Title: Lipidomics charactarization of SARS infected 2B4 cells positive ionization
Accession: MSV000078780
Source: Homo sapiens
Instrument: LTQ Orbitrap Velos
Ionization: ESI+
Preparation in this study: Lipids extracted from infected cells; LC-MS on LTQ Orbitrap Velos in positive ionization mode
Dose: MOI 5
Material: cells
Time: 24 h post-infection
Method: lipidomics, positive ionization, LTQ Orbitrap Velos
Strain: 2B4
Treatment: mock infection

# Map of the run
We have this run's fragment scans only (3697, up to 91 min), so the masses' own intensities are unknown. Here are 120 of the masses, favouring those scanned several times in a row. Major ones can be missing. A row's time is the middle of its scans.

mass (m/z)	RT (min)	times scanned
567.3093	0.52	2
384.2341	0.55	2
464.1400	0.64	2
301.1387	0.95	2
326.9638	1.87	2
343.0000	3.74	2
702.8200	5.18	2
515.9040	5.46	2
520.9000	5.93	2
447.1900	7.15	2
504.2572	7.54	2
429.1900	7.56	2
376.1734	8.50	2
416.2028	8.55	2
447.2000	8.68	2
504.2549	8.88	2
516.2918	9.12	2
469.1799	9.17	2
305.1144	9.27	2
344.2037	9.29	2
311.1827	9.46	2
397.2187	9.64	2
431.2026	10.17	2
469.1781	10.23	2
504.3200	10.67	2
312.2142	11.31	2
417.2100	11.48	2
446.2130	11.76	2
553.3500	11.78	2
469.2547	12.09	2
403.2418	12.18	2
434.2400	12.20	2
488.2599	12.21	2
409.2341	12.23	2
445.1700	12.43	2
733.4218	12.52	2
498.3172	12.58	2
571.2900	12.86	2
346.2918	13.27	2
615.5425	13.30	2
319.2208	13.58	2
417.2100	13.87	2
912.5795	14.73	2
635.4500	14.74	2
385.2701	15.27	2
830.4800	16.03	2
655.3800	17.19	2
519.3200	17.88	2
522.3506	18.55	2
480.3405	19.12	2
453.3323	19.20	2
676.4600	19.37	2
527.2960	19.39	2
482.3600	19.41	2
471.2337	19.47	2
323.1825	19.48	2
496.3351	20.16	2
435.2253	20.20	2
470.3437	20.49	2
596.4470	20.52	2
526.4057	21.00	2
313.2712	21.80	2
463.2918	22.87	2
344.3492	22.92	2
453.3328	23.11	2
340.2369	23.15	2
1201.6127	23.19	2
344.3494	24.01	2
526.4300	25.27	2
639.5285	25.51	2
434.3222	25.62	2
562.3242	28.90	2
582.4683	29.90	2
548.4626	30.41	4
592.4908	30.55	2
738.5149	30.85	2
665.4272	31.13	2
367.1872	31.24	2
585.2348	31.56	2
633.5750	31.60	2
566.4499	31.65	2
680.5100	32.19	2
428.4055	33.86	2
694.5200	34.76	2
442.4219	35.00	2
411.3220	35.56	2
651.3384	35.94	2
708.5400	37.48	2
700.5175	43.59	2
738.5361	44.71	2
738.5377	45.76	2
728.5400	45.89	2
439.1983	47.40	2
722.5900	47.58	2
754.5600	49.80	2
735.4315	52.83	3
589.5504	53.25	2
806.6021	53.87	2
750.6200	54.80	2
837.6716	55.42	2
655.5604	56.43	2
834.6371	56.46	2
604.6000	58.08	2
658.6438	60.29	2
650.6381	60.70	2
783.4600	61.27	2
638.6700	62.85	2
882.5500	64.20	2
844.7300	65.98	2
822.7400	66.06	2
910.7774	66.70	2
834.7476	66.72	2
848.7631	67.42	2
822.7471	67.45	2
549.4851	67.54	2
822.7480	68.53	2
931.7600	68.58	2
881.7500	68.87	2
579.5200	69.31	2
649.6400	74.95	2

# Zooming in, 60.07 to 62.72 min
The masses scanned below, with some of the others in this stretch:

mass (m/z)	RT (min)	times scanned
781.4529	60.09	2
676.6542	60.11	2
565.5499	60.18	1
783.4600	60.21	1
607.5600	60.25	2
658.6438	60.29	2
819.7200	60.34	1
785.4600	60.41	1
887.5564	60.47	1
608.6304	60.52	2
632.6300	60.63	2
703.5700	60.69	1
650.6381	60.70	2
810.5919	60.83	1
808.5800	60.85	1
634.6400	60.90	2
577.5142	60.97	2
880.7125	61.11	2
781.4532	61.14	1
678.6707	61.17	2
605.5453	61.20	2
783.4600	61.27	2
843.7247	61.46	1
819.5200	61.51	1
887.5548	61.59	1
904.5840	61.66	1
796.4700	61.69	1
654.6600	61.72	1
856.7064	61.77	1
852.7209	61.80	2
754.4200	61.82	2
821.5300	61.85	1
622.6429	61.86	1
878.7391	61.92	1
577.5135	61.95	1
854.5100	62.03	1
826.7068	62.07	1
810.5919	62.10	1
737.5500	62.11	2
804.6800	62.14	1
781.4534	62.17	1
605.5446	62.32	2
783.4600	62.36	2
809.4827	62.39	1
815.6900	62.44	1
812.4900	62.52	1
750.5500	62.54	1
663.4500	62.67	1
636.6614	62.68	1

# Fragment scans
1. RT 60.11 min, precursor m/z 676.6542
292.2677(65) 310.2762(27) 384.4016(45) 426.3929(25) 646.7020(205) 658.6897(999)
Ion formula C44H86NO3+; adduct and structure open. A better scan would help confirm this. Much of the strong signal is not assigned to this ion.

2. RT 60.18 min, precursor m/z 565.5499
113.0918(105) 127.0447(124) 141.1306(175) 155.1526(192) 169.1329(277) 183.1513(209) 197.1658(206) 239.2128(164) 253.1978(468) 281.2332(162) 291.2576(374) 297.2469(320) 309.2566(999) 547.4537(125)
Tentative composition C37H73O3+. This ion alone may not settle the call. Much of the strong signal is not assigned to this ion.

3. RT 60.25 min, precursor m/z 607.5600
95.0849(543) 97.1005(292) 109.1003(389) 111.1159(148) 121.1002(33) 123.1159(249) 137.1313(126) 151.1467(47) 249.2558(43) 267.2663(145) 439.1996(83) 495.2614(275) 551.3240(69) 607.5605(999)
Likely formula C39H76O5 ([M+H-H2O]+, ion C39H75O4+). Confidence 0.75. Likely class: Glycerolipids.
Assigned peaks:
95.0849 = C7H11+
97.1005 = C7H13+
109.1003 = C8H13+
111.1159 = C8H15+
121.1002 = C9H13+
123.1159 = C9H15+
137.1313 = C10H17+
151.1467 = C11H19+
249.2558 = C18H33+
267.2663 = C18H35O+
607.5605 = C39H75O4+ precursor

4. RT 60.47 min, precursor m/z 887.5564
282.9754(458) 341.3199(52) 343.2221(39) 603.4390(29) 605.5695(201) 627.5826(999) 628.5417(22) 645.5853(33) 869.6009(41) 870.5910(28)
Tentatively the lipid PI 38:4 (C47H83O13P, [M+H]+). A better scan would help confirm this. Confidence 0.66.
Assigned peaks:
627.5826 = C46H75+

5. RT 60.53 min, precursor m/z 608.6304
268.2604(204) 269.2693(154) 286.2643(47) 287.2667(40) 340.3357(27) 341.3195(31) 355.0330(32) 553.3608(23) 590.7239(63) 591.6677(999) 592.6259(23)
Ion formula C40H82NO2+; adduct and structure open. A better scan would help confirm this. Much of the strong signal is not assigned to this ion.

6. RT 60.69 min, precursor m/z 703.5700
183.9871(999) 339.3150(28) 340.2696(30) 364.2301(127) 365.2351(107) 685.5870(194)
Formula candidates: C39H80N2O6P+, score 0.29. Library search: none.

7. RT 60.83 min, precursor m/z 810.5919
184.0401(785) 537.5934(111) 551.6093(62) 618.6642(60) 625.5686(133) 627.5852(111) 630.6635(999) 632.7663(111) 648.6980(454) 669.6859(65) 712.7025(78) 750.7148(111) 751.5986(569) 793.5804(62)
Tentative composition C46H85NO8P+. A better scan would help confirm this.

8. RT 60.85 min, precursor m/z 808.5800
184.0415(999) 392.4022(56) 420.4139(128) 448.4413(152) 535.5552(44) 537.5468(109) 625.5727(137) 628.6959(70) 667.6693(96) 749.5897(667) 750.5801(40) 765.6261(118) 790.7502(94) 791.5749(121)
Tentatively the lipid PC 36:2 (C44H84NO8P, [M+Na]+). This ion alone may not settle the call. Confidence 0.56.
Assigned peaks:
420.4139 = C26H55NNaO+
625.5727 = C39H77O5+
791.5749 = C44H83NNaO7P+•

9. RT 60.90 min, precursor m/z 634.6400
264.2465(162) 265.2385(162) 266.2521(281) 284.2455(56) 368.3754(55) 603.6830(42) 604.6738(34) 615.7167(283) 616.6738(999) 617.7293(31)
Reads as inorganic or metal-containing ion. A better scan would help confirm this. Confidence 0.78.

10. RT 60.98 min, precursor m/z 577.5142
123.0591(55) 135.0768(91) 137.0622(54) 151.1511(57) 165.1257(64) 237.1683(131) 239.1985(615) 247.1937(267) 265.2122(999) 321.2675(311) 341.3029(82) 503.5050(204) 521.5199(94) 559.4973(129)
Tentative composition C37H69O4+.

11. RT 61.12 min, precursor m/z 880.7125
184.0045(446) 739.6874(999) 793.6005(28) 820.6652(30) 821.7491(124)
Tentative composition C52H99NO7P+. A better scan would help confirm this. Confidence 0.85.
Assigned peaks:
739.6874 = C50H91O3+

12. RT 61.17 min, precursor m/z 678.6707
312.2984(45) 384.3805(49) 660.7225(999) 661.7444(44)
Ion formula C44H88NO3+; adduct and structure open. A better scan would help confirm this. Much of the strong signal is not assigned to this ion.

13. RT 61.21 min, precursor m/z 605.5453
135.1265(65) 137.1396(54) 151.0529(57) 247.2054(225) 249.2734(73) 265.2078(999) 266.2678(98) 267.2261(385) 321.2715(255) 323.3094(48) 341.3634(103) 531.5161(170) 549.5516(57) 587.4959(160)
Ion formula C39H73O4+; adduct and structure open. A better scan would help confirm this.

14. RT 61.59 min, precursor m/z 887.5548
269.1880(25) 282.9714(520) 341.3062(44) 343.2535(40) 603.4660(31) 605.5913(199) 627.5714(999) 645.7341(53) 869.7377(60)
Tentative composition C47H84O13P+. A better scan would help confirm this.

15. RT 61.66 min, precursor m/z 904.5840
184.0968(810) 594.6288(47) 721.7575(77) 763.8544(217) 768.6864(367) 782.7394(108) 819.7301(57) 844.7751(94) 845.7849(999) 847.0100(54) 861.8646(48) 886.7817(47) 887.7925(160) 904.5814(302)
Tentative composition C47H87NO13P+. Much of the strong signal is not assigned to this ion.

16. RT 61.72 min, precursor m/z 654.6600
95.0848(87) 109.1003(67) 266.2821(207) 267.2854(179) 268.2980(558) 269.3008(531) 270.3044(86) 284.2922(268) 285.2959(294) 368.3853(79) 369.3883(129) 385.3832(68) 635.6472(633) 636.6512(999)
Losses from the precursor: H2O to 636.6512. Fragments with one fitting formula: 109.1003 C8H13+, 95.0848 C7H11+. No formula scored well. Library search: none.

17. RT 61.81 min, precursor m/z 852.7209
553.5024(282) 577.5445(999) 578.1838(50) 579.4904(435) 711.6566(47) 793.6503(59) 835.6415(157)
Tentative composition C51H98NO8+. A better scan would help confirm this.

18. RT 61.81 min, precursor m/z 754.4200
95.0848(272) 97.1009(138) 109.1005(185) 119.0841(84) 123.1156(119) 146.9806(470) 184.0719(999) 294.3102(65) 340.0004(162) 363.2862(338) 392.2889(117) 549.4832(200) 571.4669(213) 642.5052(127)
Fragments with one fitting formula: 123.1156 C9H15+, 119.0841 C9H11+, 109.1005 C8H13+, 97.1009 C7H13+, 95.0848 C7H11+. No formula scored well. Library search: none.

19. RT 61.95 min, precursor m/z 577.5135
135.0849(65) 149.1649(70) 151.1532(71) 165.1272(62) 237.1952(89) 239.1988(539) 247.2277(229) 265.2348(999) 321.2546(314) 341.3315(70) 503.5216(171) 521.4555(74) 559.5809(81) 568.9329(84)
Ion formula C37H69O4+; adduct and structure open. A better scan would help confirm this.

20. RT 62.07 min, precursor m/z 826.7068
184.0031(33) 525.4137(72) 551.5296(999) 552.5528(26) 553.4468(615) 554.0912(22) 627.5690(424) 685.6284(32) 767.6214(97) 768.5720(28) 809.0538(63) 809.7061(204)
Ion formula C49H96NO8+; adduct and structure open. A better scan would help confirm this.

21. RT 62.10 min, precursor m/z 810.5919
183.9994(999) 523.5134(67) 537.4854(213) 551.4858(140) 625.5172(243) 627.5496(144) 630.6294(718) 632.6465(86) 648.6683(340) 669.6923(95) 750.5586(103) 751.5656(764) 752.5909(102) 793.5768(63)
Tentative composition C46H85NO8P+. A better scan would help confirm this.

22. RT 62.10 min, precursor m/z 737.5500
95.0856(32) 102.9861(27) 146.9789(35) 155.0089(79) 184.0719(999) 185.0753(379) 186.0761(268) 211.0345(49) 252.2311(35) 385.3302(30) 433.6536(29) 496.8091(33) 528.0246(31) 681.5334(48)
Probably SM 37:5;O2, C42H77N2O6P, as [M+H]+. Confidence 0.77.
Assigned peaks:
155.0089 = C3H8O5P+
184.0719 = C5H15NO4P+
211.0345 = C6H12O6P+

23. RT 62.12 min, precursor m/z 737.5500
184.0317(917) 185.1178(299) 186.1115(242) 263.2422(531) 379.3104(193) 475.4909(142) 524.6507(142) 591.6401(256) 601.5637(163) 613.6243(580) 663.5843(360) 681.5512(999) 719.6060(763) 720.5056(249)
Tentative composition C42H78N2O6P+. A better scan would help confirm this.

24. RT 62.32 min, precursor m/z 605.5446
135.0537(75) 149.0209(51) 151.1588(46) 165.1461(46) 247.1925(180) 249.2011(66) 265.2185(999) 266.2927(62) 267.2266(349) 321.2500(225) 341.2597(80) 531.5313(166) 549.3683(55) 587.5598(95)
Ion formula C39H73O4+; adduct and structure open. A better scan would help confirm this.

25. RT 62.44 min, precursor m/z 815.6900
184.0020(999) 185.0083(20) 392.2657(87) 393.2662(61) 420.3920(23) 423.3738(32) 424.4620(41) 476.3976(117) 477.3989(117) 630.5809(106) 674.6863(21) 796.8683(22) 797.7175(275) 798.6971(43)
Tentative composition C47H96N2O6P+. A better scan would help confirm this.

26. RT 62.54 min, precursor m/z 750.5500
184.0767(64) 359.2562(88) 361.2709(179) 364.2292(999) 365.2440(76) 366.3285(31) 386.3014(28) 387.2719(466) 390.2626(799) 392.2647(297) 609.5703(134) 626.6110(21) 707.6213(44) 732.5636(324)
Formula candidates: C40H82NO7P2+, score 0.48. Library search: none.

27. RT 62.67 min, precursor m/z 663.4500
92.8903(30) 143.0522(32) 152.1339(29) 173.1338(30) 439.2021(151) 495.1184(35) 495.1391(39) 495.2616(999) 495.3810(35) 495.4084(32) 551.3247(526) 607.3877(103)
Likely Tris(2,4-di-tert-butylphenyl)phosphate, CC(C)(C)c1ccc(OP(=O)(Oc2ccc(C(C)(C)C)cc2C(C)(C)C)Oc2ccc(C(C)(C)C)cc2C(C)(C)C)c(C(C)(C)C)c1 or a close isomer (C42H63O4P, [M+H]+). Confidence 0.75. Likely class: Organic phosphoric acids and derivatives.
Assigned peaks:
495.2616 = C30H40O4P+
551.3247 = C34H48O4P+
607.3877 = C38H56O4P+ loss of C4H8
Chance of each structure for C42H63O4P [M+H]+:
Tris(2,4-di-tert-butylphenyl)phosphate, CC(C)(C)c1ccc(OP(=O)(Oc2ccc(C(C)(C)C)cc2C(C)(C)C)Oc2ccc(C(C)(C)C)cc2C(C)(C)C)c(C(C)(C)C)c1 0.43
tris(3,5-ditert-butylphenyl) phosphate, CC(C)(C)c1cc(OP(=O)(Oc2cc(C(C)(C)C)cc(C(C)(C)C)c2)Oc2cc(C(C)(C)C)cc(C(C)(C)C)c2)cc(C(C)(C)C)c1 0.04
not listed 0.53

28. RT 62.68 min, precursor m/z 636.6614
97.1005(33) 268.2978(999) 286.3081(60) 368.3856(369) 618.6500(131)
Tentatively N-[(2S,3R)-3-hydroxyoctadecan-2-yl]tetracosanamide, CCCCCCCCCCCCCCCCCCCCCCCC(=O)NC(C)C(O)CCCCCCCCCCCCCCC or a related isomer (C42H85NO2, [M+H]+). Confidence 0.51.
Assigned peaks:
268.2978 = C18H38N+
286.3081 = C18H40NO+
368.3856 = C24H50NO+
618.6500 = C42H84NO+ loss of H2O

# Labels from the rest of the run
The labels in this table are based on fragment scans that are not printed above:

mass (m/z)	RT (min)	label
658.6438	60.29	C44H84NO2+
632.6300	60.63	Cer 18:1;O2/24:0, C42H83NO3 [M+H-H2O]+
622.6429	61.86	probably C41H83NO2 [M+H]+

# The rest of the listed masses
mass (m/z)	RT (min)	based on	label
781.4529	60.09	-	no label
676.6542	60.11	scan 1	probably C44H86NO3+ (the spectrum may be mixed)
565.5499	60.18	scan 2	tentatively C37H73O3+ (the spectrum may be mixed)
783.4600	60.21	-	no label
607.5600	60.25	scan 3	probably C39H76O5 [M+H-H2O]+
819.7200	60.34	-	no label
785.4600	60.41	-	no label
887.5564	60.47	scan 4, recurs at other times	tentatively PI 38:4, C47H83O13P [M+H]+ (perhaps background, or a peak's tail)
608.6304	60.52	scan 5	probably C40H82NO2+ (the spectrum may be mixed)
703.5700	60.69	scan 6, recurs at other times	no label (perhaps background, or a peak's tail)
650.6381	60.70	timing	probably [M+H]+ of the molecule that gives 632.6300 (Cer 18:1;O2/24:0)
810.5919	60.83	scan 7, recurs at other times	tentatively C46H85NO8P+ (perhaps background, or a peak's tail)
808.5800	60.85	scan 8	tentatively PC 36:2, C44H84NO8P [M+Na]+
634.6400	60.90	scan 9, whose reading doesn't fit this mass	no label
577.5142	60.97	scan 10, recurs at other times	tentatively C37H69O4+ (perhaps background, or a peak's tail)
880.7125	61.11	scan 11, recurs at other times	tentatively C52H99NO7P+ (perhaps background, or a peak's tail)
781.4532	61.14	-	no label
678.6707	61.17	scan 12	probably C44H88NO3+ (the spectrum may be mixed)
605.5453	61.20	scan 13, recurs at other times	probably C39H73O4+ (perhaps background, or a peak's tail)
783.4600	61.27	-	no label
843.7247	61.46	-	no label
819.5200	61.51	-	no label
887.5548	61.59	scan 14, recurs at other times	tentatively C47H84O13P+ (perhaps background, or a peak's tail)
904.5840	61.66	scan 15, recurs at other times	tentatively C47H87NO13P+ (the spectrum may be mixed) (perhaps background, or a peak's tail)
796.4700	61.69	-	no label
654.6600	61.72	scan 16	no label
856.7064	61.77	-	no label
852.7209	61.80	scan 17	tentatively C51H98NO8+
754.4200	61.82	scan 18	no label
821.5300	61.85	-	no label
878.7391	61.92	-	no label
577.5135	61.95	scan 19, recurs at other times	probably C37H69O4+ (perhaps background, or a peak's tail)
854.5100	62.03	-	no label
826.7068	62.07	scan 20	probably C49H96NO8+
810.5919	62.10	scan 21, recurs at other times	tentatively C46H85NO8P+ (perhaps background, or a peak's tail)
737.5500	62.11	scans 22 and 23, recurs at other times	likely SM 37:5;O2, C42H77N2O6P [M+H]+ (perhaps background, or a peak's tail)
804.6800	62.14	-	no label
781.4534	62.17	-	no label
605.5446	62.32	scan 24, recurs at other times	probably C39H73O4+ (perhaps background, or a peak's tail)
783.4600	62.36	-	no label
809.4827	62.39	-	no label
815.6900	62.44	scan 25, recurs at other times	tentatively C47H96N2O6P+ (perhaps background, or a peak's tail)
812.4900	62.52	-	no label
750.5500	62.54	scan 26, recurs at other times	no label (perhaps background, or a peak's tail)
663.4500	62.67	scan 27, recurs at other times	likely Tris(2,4-di-tert-butylphenyl)phosphate or an isomer, C42H63O4P [M+H]+, usually a lab contaminant (perhaps background, or a peak's tail)
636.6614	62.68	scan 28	tentatively N-[(2S,3R)-3-hydroxyoctadecan-2-yl]tetracosanamide or an isomer, C42H85NO2 [M+H]+

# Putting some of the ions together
- At 60.63 min, 2 masses probably come from one molecule, Cer 18:1;O2/24:0 (C42H83NO3): 632.6300 [M+H-H2O]+ and 650.6381 [M+H]+.